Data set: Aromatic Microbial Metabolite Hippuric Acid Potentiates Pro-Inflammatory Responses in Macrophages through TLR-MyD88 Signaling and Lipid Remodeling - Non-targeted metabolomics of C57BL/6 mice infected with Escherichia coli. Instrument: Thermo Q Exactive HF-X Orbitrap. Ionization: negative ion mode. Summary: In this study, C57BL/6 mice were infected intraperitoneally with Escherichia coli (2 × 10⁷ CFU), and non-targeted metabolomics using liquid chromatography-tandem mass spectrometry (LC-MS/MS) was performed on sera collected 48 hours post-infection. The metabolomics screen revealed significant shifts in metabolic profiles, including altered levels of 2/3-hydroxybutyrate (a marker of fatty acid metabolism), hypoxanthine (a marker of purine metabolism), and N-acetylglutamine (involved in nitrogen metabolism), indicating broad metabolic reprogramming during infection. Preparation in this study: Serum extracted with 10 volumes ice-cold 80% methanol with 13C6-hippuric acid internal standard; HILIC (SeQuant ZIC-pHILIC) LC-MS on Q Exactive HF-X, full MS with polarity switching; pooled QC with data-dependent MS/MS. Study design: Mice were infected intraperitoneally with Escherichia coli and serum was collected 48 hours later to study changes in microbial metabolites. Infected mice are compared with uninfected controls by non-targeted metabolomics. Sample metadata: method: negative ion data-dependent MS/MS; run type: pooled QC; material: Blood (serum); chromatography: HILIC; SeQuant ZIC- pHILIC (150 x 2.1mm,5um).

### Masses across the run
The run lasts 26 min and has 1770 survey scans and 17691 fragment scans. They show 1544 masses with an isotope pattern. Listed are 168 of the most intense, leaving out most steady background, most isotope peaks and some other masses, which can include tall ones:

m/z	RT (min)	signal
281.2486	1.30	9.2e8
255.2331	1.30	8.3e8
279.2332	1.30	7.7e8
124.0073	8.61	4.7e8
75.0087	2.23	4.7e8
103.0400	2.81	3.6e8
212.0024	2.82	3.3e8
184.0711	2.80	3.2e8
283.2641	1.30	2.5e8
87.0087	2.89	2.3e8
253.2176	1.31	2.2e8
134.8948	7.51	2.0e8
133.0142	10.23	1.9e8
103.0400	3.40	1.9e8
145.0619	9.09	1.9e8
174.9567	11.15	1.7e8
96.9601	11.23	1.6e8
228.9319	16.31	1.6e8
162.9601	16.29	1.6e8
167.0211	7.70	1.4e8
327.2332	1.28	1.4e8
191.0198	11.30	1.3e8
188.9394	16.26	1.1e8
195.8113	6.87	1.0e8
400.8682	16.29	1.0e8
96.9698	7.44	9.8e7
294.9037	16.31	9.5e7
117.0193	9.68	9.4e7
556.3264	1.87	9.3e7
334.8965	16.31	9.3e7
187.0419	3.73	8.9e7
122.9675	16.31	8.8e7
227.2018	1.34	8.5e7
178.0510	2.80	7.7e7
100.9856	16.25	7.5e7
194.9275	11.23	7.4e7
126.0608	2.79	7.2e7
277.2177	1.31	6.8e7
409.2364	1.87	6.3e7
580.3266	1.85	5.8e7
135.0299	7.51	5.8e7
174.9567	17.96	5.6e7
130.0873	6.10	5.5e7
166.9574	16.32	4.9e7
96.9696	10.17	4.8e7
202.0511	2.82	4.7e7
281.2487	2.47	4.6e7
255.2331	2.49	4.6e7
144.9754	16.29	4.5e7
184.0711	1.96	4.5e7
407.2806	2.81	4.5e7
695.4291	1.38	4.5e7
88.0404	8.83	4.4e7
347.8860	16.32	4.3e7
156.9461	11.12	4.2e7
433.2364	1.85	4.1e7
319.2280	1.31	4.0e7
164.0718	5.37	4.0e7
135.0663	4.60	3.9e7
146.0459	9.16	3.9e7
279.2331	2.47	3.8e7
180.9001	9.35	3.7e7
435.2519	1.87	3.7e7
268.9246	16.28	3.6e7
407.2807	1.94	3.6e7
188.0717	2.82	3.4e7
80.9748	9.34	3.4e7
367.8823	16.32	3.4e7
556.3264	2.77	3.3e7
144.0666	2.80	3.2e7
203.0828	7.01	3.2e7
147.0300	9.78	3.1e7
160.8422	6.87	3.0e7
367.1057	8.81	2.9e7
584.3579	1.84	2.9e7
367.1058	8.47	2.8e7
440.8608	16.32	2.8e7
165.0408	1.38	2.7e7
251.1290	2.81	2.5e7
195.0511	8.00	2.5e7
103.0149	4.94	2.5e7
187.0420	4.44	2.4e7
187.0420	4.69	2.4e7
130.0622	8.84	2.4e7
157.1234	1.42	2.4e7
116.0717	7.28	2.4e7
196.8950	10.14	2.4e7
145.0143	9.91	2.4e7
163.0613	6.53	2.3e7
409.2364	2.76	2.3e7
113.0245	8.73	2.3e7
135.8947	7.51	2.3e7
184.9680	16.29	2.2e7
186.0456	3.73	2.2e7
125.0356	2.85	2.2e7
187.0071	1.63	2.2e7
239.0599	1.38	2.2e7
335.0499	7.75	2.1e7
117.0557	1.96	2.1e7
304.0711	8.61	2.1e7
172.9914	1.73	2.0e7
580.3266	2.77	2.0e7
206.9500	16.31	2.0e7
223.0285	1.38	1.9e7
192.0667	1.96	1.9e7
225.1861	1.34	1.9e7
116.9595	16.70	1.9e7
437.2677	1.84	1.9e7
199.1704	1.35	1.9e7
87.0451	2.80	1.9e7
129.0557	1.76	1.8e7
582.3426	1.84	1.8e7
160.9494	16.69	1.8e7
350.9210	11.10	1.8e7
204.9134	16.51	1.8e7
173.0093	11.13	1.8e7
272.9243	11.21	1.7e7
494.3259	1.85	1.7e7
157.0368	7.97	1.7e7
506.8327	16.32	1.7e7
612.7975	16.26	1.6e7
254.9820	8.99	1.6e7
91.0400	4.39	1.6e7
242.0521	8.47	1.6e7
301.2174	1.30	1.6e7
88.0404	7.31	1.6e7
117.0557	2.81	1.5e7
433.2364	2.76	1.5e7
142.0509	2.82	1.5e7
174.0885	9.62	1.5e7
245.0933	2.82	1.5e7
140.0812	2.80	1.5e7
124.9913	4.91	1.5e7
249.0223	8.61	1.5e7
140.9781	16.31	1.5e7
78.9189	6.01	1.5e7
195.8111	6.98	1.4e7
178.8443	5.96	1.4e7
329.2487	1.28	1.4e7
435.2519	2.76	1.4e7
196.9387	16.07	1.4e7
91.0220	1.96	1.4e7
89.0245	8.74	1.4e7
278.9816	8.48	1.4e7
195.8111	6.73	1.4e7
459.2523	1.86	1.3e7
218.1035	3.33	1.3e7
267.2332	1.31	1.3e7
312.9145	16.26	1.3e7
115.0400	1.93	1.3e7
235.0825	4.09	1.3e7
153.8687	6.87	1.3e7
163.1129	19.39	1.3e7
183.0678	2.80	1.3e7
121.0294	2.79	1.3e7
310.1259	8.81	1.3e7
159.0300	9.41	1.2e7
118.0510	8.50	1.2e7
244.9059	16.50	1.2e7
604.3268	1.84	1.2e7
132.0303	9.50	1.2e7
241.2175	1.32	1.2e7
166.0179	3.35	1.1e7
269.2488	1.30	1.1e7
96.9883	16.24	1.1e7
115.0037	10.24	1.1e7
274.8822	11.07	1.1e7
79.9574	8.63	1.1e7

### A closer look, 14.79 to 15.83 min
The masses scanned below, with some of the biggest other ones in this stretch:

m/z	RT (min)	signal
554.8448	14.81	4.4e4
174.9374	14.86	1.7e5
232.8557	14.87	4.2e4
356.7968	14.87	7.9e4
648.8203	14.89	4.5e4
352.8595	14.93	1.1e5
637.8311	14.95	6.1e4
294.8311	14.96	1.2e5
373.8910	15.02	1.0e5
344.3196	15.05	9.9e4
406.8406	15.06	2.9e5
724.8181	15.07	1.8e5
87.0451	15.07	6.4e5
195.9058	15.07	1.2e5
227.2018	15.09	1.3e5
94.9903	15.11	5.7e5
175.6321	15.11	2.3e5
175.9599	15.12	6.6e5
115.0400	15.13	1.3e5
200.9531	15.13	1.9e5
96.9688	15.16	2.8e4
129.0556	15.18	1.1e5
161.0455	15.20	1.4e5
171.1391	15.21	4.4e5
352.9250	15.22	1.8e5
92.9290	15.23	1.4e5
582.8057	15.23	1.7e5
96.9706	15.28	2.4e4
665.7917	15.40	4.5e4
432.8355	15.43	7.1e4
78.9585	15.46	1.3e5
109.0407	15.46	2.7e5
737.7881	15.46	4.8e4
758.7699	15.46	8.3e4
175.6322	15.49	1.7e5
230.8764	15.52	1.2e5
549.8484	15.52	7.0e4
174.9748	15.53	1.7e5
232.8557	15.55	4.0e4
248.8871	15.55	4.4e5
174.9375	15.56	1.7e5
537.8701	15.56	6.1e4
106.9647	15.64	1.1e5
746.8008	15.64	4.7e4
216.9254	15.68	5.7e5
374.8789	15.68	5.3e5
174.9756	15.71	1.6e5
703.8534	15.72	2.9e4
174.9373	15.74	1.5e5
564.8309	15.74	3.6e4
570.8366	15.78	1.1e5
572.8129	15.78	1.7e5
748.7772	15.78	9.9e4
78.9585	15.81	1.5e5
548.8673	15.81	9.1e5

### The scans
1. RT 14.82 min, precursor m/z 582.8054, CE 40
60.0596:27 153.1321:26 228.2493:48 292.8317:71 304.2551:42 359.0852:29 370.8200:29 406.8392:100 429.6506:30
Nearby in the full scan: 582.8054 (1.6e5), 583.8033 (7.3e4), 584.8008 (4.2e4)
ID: Reads as inorganic or metal-containing ion. A better scan would help confirm this.

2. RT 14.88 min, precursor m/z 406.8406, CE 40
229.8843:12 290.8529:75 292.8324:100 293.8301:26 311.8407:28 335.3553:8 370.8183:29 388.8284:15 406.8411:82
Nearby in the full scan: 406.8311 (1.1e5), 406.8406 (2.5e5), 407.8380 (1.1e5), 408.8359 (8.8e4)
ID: Reads as inorganic or metal-containing ion.

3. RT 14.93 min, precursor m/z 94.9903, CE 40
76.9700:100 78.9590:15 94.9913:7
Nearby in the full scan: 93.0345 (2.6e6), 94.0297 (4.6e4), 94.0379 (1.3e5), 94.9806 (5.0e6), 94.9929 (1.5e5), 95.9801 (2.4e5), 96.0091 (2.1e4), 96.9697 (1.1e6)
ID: Best ion formula, uncertain: CH4O3P-. Some main peaks are unassigned, so the spectrum may be mixed. The spectrum may be mixed.

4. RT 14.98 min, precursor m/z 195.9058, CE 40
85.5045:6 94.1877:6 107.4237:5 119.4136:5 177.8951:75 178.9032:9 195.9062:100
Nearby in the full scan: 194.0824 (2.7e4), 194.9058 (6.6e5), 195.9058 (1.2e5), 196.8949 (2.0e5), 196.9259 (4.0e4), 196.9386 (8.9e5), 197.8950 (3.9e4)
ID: Reads as inorganic or metal-containing ion. A better scan would help confirm this.

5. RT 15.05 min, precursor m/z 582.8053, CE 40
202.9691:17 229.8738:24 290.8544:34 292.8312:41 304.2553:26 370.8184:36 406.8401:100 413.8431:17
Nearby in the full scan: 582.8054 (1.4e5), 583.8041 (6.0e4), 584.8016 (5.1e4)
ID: Reads as inorganic or metal-containing ion.

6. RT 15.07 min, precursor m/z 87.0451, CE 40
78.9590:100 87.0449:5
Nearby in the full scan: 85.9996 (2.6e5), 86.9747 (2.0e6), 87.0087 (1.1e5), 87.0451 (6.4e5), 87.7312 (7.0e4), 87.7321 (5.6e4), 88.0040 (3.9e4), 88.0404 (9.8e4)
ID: Best ion formula, uncertain: C4H7O2-. Some main peaks are unassigned, so the spectrum may be mixed. The spectrum may be mixed.

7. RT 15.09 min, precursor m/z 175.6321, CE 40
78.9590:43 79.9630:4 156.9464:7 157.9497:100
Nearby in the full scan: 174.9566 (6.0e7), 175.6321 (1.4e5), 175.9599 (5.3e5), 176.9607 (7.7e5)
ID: Reads as inorganic or metal-containing ion. The spectrum may be mixed.

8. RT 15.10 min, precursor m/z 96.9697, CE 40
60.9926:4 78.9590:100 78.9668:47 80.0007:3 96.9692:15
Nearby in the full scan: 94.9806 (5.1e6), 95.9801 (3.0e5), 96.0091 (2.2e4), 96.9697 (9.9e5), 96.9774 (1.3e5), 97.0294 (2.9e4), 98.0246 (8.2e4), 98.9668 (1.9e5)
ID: Reads as inorganic or metal-containing ion.

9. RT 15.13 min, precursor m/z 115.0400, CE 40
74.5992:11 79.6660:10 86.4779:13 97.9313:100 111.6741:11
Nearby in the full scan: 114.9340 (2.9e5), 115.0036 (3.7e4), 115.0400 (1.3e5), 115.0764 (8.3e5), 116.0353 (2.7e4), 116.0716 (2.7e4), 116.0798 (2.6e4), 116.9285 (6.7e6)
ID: Ion formula C5H7O3-; adduct and structure open. A better scan would help confirm this. The spectrum may be mixed.

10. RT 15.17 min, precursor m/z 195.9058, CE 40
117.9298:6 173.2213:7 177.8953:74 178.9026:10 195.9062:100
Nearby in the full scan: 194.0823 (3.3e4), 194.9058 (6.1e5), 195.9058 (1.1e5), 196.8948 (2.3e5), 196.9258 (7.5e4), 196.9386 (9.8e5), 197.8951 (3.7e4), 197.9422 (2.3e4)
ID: Reads as inorganic or metal-containing ion.

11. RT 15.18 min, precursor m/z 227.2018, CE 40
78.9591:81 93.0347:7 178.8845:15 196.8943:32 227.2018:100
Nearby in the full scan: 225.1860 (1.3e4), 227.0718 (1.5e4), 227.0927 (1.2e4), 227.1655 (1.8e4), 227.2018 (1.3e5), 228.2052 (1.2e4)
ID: Best ion formula, uncertain: C14H27O2-. Some main peaks are unassigned, so the spectrum may be mixed.

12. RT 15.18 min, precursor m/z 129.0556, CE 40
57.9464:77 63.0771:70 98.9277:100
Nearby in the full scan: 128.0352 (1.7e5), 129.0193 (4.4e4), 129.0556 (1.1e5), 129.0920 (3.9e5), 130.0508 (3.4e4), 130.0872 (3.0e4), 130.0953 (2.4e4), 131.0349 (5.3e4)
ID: Best ion formula, uncertain: C6H9O3-. The spectrum may be mixed.

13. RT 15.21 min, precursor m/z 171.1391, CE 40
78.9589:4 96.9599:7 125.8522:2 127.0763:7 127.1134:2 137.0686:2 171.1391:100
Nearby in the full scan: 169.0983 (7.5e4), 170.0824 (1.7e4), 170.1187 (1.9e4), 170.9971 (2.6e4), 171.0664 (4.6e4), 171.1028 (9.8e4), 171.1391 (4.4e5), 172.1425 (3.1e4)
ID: Ion formula C10H19O2-; adduct and structure open. A better scan would help confirm this.

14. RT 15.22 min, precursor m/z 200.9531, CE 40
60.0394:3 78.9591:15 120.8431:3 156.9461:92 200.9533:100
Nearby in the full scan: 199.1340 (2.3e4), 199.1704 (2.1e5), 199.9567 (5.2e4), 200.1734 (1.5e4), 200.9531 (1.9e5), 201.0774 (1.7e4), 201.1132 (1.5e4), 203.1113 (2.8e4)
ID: Reads as inorganic or metal-containing ion.

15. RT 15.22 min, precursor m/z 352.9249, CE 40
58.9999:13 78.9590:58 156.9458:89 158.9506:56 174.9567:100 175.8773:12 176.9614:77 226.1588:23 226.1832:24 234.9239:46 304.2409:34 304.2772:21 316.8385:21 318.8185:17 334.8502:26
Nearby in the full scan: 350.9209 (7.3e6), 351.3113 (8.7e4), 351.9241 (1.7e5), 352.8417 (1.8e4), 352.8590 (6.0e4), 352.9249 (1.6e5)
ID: Reads as inorganic or metal-containing ion.

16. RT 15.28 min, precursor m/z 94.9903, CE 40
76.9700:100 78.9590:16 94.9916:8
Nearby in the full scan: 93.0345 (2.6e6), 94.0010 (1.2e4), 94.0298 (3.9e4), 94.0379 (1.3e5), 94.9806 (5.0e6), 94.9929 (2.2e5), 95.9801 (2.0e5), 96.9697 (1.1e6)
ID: Best ion formula, uncertain: CH4O3P-. Some main peaks are unassigned, so the spectrum may be mixed. The spectrum may be mixed.

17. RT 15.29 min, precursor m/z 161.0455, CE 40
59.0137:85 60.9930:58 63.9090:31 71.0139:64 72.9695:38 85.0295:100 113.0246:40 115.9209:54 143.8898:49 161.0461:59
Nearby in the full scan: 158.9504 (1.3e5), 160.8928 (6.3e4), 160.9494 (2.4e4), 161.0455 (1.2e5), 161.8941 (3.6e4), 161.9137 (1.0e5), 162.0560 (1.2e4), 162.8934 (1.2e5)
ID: Ion formula C6H9O5-; adduct and structure open.
Assigned peaks:
m/z 59.0137 C2H3O2-
m/z 60.9930 CHO3-
m/z 71.0139 C3H3O2-
m/z 85.0295 C4H5O2-
m/z 113.0246 C5H5O3-
m/z 161.0461 C6H9O5- precursor

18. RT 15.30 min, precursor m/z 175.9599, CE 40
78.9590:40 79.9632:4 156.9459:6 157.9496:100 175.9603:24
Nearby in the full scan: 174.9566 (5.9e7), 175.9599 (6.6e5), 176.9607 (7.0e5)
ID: Reads as inorganic or metal-containing ion.

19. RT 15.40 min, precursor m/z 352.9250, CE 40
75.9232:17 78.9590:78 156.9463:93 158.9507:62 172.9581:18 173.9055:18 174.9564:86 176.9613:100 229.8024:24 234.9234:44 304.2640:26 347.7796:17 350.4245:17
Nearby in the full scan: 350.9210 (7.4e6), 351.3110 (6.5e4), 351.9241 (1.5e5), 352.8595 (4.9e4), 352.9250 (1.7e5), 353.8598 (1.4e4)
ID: Reads as inorganic or metal-containing ion.

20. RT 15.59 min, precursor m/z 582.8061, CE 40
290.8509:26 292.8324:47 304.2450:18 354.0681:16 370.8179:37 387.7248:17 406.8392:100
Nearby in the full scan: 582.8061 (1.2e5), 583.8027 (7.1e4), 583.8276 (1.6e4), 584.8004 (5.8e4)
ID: Reads as inorganic or metal-containing ion.

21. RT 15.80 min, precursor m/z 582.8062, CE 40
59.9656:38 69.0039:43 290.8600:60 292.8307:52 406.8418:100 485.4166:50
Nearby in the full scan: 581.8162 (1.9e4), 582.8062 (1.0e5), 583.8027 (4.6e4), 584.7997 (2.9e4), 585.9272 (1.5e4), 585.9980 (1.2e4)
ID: Reads as inorganic or metal-containing ion.

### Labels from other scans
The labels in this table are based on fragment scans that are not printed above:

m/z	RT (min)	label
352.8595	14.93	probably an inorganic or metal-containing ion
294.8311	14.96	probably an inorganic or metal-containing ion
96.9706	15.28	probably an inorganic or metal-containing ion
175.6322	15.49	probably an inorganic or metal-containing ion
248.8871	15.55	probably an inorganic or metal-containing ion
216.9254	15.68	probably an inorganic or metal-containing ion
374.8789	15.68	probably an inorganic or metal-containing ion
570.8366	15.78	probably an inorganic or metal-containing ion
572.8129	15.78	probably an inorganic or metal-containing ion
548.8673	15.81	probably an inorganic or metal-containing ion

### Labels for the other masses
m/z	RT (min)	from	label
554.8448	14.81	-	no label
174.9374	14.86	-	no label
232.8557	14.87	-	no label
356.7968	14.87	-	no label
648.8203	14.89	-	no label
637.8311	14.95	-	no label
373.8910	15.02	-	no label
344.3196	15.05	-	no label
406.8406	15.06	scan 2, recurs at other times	probably an inorganic or metal-containing ion (perhaps background, or a peak's tail)
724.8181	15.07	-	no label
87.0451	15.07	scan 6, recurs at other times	tentatively C4H7O2- (the spectrum may be mixed) (perhaps background, or a peak's tail)
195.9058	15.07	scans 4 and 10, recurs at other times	probably an inorganic or metal-containing ion (perhaps background, or a peak's tail)
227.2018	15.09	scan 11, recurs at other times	tentatively C14H27O2- (the spectrum may be mixed) (perhaps background, or a peak's tail)
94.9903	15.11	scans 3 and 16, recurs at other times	tentatively CH4O3P- (the spectrum may be mixed) (perhaps background, or a peak's tail)
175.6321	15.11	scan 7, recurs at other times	probably an inorganic or metal-containing ion (perhaps background, or a peak's tail)
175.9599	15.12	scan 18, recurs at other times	probably an inorganic or metal-containing ion (perhaps background, or a peak's tail)
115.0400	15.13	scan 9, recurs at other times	probably C5H7O3- (the spectrum may be mixed) (perhaps background, or a peak's tail)
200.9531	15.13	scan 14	probably an inorganic or metal-containing ion
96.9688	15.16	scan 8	probably an inorganic or metal-containing ion
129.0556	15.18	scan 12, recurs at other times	tentatively C6H9O3- (the spectrum may be mixed) (perhaps background, or a peak's tail)
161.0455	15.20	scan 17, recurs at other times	C6H9O5- (perhaps background, or a peak's tail)
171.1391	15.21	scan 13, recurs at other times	probably C10H19O2- (perhaps background, or a peak's tail)
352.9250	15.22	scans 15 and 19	probably an inorganic or metal-containing ion
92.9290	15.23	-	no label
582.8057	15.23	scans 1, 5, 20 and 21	probably an inorganic or metal-containing ion
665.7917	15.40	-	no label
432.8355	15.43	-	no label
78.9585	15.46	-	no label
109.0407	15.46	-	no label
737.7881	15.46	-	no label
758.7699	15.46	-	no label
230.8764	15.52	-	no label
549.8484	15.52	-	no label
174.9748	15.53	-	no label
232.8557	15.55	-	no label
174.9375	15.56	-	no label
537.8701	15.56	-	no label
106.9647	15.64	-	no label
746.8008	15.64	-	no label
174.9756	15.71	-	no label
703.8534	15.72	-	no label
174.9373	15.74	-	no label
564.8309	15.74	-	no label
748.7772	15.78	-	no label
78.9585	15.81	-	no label